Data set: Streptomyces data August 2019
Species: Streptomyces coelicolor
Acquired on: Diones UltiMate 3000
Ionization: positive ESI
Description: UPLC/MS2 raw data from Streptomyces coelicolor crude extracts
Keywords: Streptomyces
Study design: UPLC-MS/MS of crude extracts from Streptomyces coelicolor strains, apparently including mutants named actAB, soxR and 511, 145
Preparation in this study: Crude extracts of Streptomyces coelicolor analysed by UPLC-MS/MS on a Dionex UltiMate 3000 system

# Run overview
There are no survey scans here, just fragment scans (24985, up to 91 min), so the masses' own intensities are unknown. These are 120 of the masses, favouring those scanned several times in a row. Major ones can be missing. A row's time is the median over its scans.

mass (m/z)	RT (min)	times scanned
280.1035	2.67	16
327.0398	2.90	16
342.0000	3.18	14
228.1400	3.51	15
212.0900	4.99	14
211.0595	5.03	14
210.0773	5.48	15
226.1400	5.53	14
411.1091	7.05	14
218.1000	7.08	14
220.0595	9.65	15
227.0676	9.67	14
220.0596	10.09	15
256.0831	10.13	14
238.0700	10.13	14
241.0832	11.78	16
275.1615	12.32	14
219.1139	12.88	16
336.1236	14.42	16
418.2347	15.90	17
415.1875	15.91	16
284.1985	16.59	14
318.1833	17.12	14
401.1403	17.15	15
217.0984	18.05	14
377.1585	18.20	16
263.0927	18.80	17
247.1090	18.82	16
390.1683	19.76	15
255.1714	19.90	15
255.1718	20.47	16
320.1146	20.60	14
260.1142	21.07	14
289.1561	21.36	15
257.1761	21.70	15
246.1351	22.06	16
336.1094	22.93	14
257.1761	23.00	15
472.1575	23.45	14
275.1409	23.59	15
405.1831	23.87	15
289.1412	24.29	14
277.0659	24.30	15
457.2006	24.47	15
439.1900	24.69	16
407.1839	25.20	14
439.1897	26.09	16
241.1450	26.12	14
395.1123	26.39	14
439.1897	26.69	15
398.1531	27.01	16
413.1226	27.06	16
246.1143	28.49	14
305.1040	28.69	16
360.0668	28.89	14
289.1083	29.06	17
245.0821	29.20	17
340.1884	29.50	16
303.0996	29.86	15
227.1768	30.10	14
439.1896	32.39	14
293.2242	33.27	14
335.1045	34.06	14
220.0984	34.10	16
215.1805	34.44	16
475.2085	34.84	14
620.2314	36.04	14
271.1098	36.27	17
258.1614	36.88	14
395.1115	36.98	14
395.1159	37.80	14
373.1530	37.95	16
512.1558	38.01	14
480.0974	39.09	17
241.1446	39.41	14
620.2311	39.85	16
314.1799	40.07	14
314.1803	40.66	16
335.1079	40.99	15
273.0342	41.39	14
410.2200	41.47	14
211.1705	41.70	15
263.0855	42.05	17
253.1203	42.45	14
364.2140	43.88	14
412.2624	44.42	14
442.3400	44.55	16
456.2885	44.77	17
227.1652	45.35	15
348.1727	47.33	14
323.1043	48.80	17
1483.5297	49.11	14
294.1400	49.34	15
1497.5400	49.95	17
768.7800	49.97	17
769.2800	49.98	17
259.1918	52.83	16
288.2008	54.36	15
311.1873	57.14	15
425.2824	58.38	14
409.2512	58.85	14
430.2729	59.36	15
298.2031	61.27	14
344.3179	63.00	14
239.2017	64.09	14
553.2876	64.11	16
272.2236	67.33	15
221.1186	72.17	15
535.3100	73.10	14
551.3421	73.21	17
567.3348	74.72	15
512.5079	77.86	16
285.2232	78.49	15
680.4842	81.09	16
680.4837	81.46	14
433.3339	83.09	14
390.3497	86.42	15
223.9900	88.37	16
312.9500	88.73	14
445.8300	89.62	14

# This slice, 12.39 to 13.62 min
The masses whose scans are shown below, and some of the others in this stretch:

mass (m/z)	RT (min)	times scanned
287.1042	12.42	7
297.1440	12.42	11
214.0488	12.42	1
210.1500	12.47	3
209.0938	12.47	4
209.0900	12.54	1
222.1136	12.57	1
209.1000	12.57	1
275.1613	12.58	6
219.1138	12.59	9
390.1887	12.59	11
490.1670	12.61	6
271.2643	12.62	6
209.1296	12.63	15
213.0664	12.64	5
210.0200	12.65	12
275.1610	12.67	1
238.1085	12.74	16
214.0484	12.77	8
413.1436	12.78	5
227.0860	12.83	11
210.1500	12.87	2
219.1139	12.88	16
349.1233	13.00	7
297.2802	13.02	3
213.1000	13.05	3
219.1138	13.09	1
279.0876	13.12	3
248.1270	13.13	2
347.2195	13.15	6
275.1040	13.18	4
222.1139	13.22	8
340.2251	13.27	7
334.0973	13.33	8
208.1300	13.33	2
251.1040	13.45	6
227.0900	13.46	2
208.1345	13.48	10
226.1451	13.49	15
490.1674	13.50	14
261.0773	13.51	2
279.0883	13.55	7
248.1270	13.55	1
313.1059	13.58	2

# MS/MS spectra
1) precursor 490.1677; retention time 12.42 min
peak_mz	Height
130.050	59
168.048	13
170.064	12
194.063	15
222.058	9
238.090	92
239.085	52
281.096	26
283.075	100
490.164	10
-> Fragments with one fitting formula: 130.050 C5H8NO3+. Tentative formulas, best first: C23H28N3O7S+ 0.14.

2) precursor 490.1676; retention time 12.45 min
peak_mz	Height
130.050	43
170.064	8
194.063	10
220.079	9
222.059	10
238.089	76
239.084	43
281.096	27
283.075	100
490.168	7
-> Fragments with one fitting formula: 130.050 C5H8NO3+. Tentative formulas, best first: C23H28N3O7S+ 0.10.

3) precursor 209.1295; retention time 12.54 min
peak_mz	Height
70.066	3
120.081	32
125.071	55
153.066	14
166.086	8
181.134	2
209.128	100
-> Composition C11H17N2O2+; not identified further. Estimated probability 0.99.
Peaks: 70.066: C4H8N+ | 120.081: C8H10N+ | 125.071: C6H9N2O+ | 153.066: C7H9N2O2+ | 166.086: C9H12NO2+ | 209.128: precursor

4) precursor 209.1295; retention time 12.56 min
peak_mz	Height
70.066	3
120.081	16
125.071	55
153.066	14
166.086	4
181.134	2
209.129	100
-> Composition C11H17N2O2+; not identified further. Estimated probability 0.99.
Peaks: 70.066: C4H8N+ | 120.081: C8H10N+ | 125.071: C6H9N2O+ | 153.066: C7H9N2O2+ | 166.086: C9H12NO2+ | 209.129: precursor

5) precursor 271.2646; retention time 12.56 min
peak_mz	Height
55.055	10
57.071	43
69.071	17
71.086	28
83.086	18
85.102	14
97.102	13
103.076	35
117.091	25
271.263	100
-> C17H35O2+; most likely C17H34O2 as [M+H]+. No structure assigned. Estimated probability 0.99.
Peaks: 55.055: C4H7+ | 57.071: C4H9+ | 69.071: C5H9+ | 71.086: C5H11+ | 83.086: C6H11+ | 85.102: C6H13+ | 97.102: C7H13+ | 103.076: C5H11O2+ | 117.091: C6H13O2+ | 271.263: precursor
Chance of each structure for C17H34O2 [M+H]+: Methyl hexadecanoate, CCCCCCCCCCCCCCCC(=O)OC, p=0.38 | something else, p=0.62

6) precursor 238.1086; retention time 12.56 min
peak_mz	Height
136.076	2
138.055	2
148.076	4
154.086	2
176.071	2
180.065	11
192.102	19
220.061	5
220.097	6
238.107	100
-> Composition C12H16NO4+; not identified further. Estimated probability 1.00.
Peaks: 136.076: C8H10NO+ | 138.055: C7H8NO2+ | 148.076: C9H10NO+ | 154.086: C8H12NO2+ | 176.071: C10H10NO2+ | 180.065: C9H10NO3+ | 192.102: C11H14NO2+ | 220.097: C12H14NO3+ | 238.107: precursor

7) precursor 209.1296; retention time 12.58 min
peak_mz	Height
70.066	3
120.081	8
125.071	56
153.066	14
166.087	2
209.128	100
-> Composition C11H17N2O2+; not identified further. Estimated probability 0.99.
Peaks: 70.066: C4H8N+ | 120.081: C8H10N+ | 125.071: C6H9N2O+ | 153.066: C7H9N2O2+ | 166.087: C9H12NO2+ | 209.128: precursor

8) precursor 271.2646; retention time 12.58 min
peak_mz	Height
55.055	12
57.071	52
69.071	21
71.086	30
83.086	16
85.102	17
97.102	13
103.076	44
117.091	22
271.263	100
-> C17H35O2+; most likely C17H34O2 as [M+H]+. No structure assigned. Estimated probability 0.99.
Peaks: 55.055: C4H7+ | 57.071: C4H9+ | 69.071: C5H9+ | 71.086: C5H11+ | 83.086: C6H11+ | 85.102: C6H13+ | 97.102: C7H13+ | 103.076: C5H11O2+ | 117.091: C6H13O2+ | 271.263: precursor
Chance of each structure for C17H34O2 [M+H]+: Methyl hexadecanoate, CCCCCCCCCCCCCCCC(=O)OC, p=0.38 | something else, p=0.62

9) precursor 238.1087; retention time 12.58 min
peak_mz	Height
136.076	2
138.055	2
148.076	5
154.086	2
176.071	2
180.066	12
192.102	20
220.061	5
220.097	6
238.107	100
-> Composition C12H16NO4+; not identified further. Estimated probability 1.00.
Peaks: 136.076: C8H10NO+ | 138.055: C7H8NO2+ | 148.076: C9H10NO+ | 154.086: C8H12NO2+ | 176.071: C10H10NO2+ | 180.066: C9H10NO3+ | 192.102: C11H14NO2+ | 220.097: C12H14NO3+ | 238.107: precursor

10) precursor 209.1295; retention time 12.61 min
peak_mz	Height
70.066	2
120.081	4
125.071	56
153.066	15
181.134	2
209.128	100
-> Composition C11H17N2O2+; not identified further. Estimated probability 0.99.
Peaks: 70.066: C4H8N+ | 120.081: C8H10N+ | 125.071: C6H9N2O+ | 153.066: C7H9N2O2+ | 209.128: precursor

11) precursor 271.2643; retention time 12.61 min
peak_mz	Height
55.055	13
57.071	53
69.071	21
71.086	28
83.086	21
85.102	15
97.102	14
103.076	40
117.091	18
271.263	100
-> C17H35O2+; most likely C17H34O2 as [M+H]+. No structure assigned. Estimated probability 0.99. Class: Fatty Acyls.
Peaks: 55.055: C4H7+ | 57.071: C4H9+ | 69.071: C5H9+ | 71.086: C5H11+ | 83.086: C6H11+ | 85.102: C6H13+ | 97.102: C7H13+ | 103.076: C5H11O2+ | 117.091: C6H13O2+ | 271.263: precursor
Chance of each structure for C17H34O2 [M+H]+: Methyl hexadecanoate, CCCCCCCCCCCCCCCC(=O)OC, p=0.38 | something else, p=0.62

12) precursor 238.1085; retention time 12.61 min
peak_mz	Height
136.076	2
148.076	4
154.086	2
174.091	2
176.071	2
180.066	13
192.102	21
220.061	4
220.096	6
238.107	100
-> Composition C12H16NO4+; not identified further. Estimated probability 1.00.
Peaks: 136.076: C8H10NO+ | 148.076: C9H10NO+ | 154.086: C8H12NO2+ | 174.091: C11H12NO+ | 176.071: C10H10NO2+ | 180.066: C9H10NO3+ | 192.102: C11H14NO2+ | 220.096: C12H14NO3+ | 238.107: precursor

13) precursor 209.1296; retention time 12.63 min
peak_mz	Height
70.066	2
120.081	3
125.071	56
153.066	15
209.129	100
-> Composition C11H17N2O2+; not identified further. Estimated probability 0.99.
Peaks: 70.066: C4H8N+ | 120.081: C8H10N+ | 125.071: C6H9N2O+ | 153.066: C7H9N2O2+ | 209.129: precursor

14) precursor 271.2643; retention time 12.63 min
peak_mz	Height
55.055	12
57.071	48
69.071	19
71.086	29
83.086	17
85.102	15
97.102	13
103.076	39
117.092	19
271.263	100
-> C17H35O2+; most likely C17H34O2 as [M+H]+. No structure assigned. Estimated probability 0.99.
Peaks: 55.055: C4H7+ | 57.071: C4H9+ | 69.071: C5H9+ | 71.086: C5H11+ | 83.086: C6H11+ | 85.102: C6H13+ | 97.102: C7H13+ | 103.076: C5H11O2+ | 117.092: C6H13O2+ | 271.263: precursor
Chance of each structure for C17H34O2 [M+H]+: Methyl hexadecanoate, CCCCCCCCCCCCCCCC(=O)OC, p=0.38 | something else, p=0.62

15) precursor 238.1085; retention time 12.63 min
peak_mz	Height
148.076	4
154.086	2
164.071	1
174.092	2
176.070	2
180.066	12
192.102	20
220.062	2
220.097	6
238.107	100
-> Composition C12H16NO4+; not identified further. Estimated probability 1.00.
Peaks: 148.076: C9H10NO+ | 154.086: C8H12NO2+ | 164.071: C9H10NO2+ | 174.092: C11H12NO+ | 176.070: C10H10NO2+ | 180.066: C9H10NO3+ | 192.102: C11H14NO2+ | 220.097: C12H14NO3+ | 238.107: precursor

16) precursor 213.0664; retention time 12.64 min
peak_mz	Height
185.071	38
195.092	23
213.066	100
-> C12H9N2O2+; most likely C12H8N2O2 as [M+H]+. No structure assigned. Estimated probability 0.80.
Peaks: 185.071: C11H9N2O+ | 213.066: precursor

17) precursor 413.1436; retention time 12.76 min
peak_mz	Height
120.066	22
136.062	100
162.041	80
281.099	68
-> [M+H]+ of C15H20N6O8; best candidate, uncertain: N6-Threonylcarbamoyladenosine, CC(O)C(NC(=O)Nc1ncnc2c1ncn2C1OC(CO)C(O)C1O)C(=O)O. Estimated probability 0.67.
Peaks: 120.066: C4H10NO3+ | 136.062: C5H6N5+ | 162.041: C6H4N5O+
Chance of each structure for C15H20N6O8 [M+H]+: N6-Threonylcarbamoyladenosine, CC(O)C(NC(=O)Nc1ncnc2c1ncn2C1OC(CO)C(O)C1O)C(=O)O, p=0.67 | something else, p=0.33

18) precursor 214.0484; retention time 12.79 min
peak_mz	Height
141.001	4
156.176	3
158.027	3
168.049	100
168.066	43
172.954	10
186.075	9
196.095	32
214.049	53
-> Ion formula probably C10H9NNaO3+. This ion alone may not settle the call. Some main peaks are unassigned, so the spectrum may be mixed.

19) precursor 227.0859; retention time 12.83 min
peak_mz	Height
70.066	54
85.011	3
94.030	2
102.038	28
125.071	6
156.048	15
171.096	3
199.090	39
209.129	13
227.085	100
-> C10H15N2O2S+; most likely C10H14N2O2S as [M+H]+. No structure assigned. Estimated probability 0.88.
Peaks: 70.066: C4H8N+ | 85.011: C4H5S+ | 102.038: C4H8NS+ | 125.071: C6H9N2O+ | 156.048: C7H10NOS+ | 171.096: C8H15N2S+ | 199.090: C9H15N2OS+ | 227.085: precursor
Chance of each structure for C10H14N2O2S [M+H]+: 5-sulfanyl-1,7-diazatricyclo[7.3.0.03,7]dodecane-2,8-dione, O=C1C2CC(S)CN2C(=O)C2CCCN12, p=0.11 | O=C1C2CSCCN2C(=O)C2CCCN12 (in silico), p=0.08 | CC1SCC2C(=O)N3CCCC3C(=O)N12 (in silico), p=0.04 | something else, p=0.77

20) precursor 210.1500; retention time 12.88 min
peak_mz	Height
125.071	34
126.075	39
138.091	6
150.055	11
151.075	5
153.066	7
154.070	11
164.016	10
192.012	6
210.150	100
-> C12H20NO2+; most likely C12H19NO2 as [M+H]+. No structure assigned.

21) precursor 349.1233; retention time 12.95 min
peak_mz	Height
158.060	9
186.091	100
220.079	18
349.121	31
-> C17H21N2O4S+; most likely C17H20N2O4S as [M+H]+. No structure assigned. Estimated probability 0.88.
Peaks: 158.060: C10H8NO+ | 186.091: C12H12NO+ | 220.079: C12H14NOS+ | 349.121: precursor

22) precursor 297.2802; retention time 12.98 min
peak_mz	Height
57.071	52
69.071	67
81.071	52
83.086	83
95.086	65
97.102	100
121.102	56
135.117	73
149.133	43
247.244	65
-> A weak lead: FA 18:1 methyl ester, C19H36O2, [M+H]+. Estimated probability 0.63.
Peaks: 81.071: C6H9+ | 83.086: C6H11+ | 95.086: C7H11+ | 97.102: C7H13+ | 121.102: C9H13+ | 135.117: C10H15+ | 149.133: C11H17+ | 247.244: C18H31+

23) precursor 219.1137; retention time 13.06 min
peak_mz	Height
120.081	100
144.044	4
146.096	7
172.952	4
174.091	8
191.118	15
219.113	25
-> Composition C12H15N2O2+; not identified further. Estimated probability 1.00.
Peaks: 120.081: C8H10N+ | 146.096: C10H12N+ | 174.091: C11H12NO+ | 191.118: C11H15N2O+ | 219.113: precursor
Chance of each structure for C12H14N2O2 [M+H]+: Cyclo(L-Phe-Ala), CC1NC(=O)C(Cc2ccccc2)NC1=O, p=0.46 | something else, p=0.54

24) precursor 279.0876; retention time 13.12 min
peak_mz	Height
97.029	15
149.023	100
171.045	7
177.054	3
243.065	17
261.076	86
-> C14H15O6+; most likely C14H14O6 as [M+H]+. No structure assigned. Estimated probability 0.86.
Peaks: 97.029: C5H5O2+ | 149.023: C8H5O3+ | 171.045: C11H7O2+ | 243.065: C14H11O4+ | 261.076: C14H13O5+

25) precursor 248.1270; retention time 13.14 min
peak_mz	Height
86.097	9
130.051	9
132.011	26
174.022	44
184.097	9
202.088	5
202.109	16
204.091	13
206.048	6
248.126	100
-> Composition C12H19NNaO3+; not identified further. This ion alone may not settle the call.

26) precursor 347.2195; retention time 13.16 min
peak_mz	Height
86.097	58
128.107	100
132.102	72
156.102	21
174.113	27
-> Composition C16H31N2O6+; not identified further. Estimated probability 1.00.
Peaks: 86.097: C5H12N+ | 128.107: C7H14NO+ | 132.102: C6H14NO2+ | 156.102: C8H14NO2+ | 174.113: C8H16NO3+

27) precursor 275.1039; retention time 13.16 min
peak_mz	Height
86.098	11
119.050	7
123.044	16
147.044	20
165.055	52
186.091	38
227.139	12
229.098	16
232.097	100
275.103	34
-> C14H15N2O4+; most likely C14H14N2O4 as [M+H]+. No structure assigned. Estimated probability 0.84.
Peaks: 119.050: C8H7O+ | 123.044: C7H7O2+ | 147.044: C9H7O2+ | 165.055: C9H9O3+ | 186.091: C12H12NO+ | 229.098: C13H13N2O2+ | 232.097: C13H14NO3+ | 275.103: precursor

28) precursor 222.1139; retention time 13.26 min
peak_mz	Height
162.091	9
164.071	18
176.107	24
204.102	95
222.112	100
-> C12H16NO3+; most likely C12H15NO3 as [M+H]+. No structure assigned. Estimated probability 0.96.
Peaks: 164.071: C9H10NO2+ | 176.107: C11H14NO+ | 204.102: C12H14NO2+ | 222.112: precursor

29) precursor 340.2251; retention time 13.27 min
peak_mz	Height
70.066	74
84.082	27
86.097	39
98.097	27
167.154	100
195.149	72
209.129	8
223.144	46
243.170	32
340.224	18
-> C17H30N3O4+; most likely C17H29N3O4 as [M+H]+. No structure assigned. Estimated probability 0.92.
Peaks: 70.066: C4H8N+ | 84.082: C5H10N+ | 86.097: C5H12N+ | 98.097: C6H12N+ | 167.154: C10H19N2+ | 195.149: C11H19N2O+ | 209.129: C11H17N2O2+ | 223.144: C12H19N2O2+ | 243.170: C12H23N2O3+ | 340.224: precursor

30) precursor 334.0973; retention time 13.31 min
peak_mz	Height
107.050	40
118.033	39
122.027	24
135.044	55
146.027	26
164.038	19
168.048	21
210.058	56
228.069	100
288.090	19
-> C13H20NO7S+; most likely C13H19NO7S as [M+H]+. No structure assigned. Estimated probability 0.98. Class: Carboxylic acids and derivatives.
Peaks: 107.050: C7H7O+ | 118.033: C4H8NOS+ | 122.027: C3H8NO2S+ | 135.044: C8H7O2+ | 146.027: C5H8NO2S+ | 164.038: C5H10NO3S+ | 168.048: C8H10NOS+ | 210.058: C10H12NO2S+ | 228.069: C10H14NO3S+ | 288.090: C12H18NO5S+

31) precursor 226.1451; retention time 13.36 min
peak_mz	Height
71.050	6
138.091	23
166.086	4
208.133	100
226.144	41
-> Composition C12H20NO3+; not identified further. Estimated probability 1.00.
Peaks: 71.050: C4H7O+ | 138.091: C8H12NO+ | 166.086: C9H12NO2+ | 208.133: C12H18NO2+ | 226.144: precursor

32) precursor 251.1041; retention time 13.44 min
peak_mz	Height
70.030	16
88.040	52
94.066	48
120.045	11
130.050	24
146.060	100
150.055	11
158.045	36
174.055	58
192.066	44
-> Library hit: CC(=O)NC(CC(=O)c1ccccc1N)C(=O)O; C12H14N2O4; [M+H]+.
Peaks: 70.030: C3H4NO+ | 88.040: C3H6NO2+ | 94.066: C6H8N+ (piece *c1ccccc1N) | 120.045: C7H6NO+ (piece *C(=O)c1ccccc1N) | 130.050: C5H8NO3+ (piece *CC(NC(C)=O)C(=O)O) | 146.060: C9H8NO+ | 150.055: C8H8NO2+ | 158.045: C6H8NO4+ (piece *C(=O)CC(NC(C)=O)C(=O)O) | 174.055: C10H8NO2+ | 192.066: C10H10NO3+ (piece *C(CC(=O)c1ccccc1N)C(=O)O)

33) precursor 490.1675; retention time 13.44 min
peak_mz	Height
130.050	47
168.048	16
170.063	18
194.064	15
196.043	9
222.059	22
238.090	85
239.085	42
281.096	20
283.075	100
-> Fragments with one fitting formula: 130.050 C5H8NO3+. Tentative formulas, best first: C23H28N3O7S+ 0.10.

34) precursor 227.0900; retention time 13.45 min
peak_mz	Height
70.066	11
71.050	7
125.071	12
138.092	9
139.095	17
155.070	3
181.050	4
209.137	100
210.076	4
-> Fragments with one fitting formula: 71.050 C4H7O+, 70.066 C4H8N+.

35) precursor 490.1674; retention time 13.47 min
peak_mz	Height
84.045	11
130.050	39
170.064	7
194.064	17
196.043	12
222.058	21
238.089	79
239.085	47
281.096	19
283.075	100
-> Fragments with one fitting formula: 130.050 C5H8NO3+, 84.045 C4H6NO+. Tentative formulas, best first: C23H28N3O7S+ 0.14.

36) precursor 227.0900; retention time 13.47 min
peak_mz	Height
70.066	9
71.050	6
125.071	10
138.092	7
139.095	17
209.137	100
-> Fragments with one fitting formula: 71.050 C4H7O+, 70.066 C4H8N+.

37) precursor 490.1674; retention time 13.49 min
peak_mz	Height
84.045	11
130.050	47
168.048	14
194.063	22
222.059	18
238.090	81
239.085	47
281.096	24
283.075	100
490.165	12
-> Fragments with one fitting formula: 130.050 C5H8NO3+, 84.045 C4H6NO+. Tentative formulas, best first: C23H28N3O7S+ 0.09.

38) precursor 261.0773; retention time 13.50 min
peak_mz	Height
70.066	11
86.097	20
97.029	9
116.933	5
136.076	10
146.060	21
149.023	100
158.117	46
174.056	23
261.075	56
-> Fragments with one fitting formula: 97.029 C5H5O2+, 86.097 C5H12N+, 70.066 C4H8N+.

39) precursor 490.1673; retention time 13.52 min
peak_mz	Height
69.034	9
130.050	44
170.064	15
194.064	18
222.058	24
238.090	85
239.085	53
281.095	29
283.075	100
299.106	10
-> Fragments with one fitting formula: 130.050 C5H8NO3+, 69.034 C4H5O+. Tentative formulas, best first: C23H28N3O7S+ 0.11.

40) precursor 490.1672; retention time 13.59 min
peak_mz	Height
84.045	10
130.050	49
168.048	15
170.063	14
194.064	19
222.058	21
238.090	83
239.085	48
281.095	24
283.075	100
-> Fragments with one fitting formula: 130.050 C5H8NO3+, 84.045 C4H6NO+. Tentative formulas, best first: C23H28N3O7S+ 0.10.

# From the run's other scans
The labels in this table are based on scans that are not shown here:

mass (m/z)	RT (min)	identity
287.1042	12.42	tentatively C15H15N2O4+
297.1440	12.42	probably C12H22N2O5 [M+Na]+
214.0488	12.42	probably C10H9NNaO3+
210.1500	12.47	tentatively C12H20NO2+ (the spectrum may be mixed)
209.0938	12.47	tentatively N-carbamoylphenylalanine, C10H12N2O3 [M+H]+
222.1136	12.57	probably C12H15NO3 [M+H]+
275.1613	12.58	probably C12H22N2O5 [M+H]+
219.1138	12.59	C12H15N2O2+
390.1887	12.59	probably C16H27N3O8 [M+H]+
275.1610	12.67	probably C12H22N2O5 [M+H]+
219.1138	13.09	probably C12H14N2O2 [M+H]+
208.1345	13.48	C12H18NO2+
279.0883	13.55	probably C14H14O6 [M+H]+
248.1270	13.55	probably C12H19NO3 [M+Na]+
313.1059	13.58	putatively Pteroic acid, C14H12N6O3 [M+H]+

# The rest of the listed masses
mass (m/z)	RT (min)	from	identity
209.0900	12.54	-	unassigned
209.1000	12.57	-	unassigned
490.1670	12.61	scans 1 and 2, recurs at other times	unassigned (perhaps background, or a peak's tail)
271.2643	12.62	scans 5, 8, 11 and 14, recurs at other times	probably C17H34O2 [M+H]+ (perhaps background, or a peak's tail)
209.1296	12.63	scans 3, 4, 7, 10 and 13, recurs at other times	C11H17N2O2+ (perhaps background, or a peak's tail)
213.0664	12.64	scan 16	probably C12H8N2O2 [M+H]+
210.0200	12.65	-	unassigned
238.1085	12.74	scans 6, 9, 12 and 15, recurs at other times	C12H16NO4+ (perhaps background, or a peak's tail)
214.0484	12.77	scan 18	tentatively C10H9NNaO3+ (the spectrum may be mixed)
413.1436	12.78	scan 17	tentatively N6-Threonylcarbamoyladenosine, C15H20N6O8 [M+H]+
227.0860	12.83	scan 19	probably C10H14N2O2S [M+H]+
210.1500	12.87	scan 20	probably C12H19NO2 [M+H]+
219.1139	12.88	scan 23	C12H15N2O2+
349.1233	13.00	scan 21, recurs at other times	probably C17H20N2O4S [M+H]+ (perhaps background, or a peak's tail)
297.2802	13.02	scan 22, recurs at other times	tentatively FA 18:1 methyl ester, C19H36O2 [M+H]+ (perhaps background, or a peak's tail)
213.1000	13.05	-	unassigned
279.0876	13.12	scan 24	probably C14H14O6 [M+H]+
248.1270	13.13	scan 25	probably C12H19NNaO3+
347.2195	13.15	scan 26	C16H31N2O6+
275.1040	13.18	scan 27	probably C14H14N2O4 [M+H]+
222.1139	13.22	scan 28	probably C12H15NO3 [M+H]+
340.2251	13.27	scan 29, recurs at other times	probably C17H29N3O4 [M+H]+ (perhaps background, or a peak's tail)
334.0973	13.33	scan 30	probably C13H19NO7S [M+H]+
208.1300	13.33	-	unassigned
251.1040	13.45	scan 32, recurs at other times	putatively CC(=O)NC(CC(=O)c1ccccc1N)C(=O)O, C12H14N2O4 [M+H]+ (perhaps background, or a peak's tail)
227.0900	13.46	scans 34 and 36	unassigned
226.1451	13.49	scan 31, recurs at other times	C12H20NO3+ (perhaps background, or a peak's tail)
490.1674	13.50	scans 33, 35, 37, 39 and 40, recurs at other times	unassigned (perhaps background, or a peak's tail)
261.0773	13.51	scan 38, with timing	probably [M+H-H2O]+ of the molecule that gives 279.0883 (C14H14O6)

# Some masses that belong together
- At 13.55 min, 2 masses probably come from one molecule, C14H14O6: 279.0883 [M+H]+ and 261.0773 [M+H-H2O]+.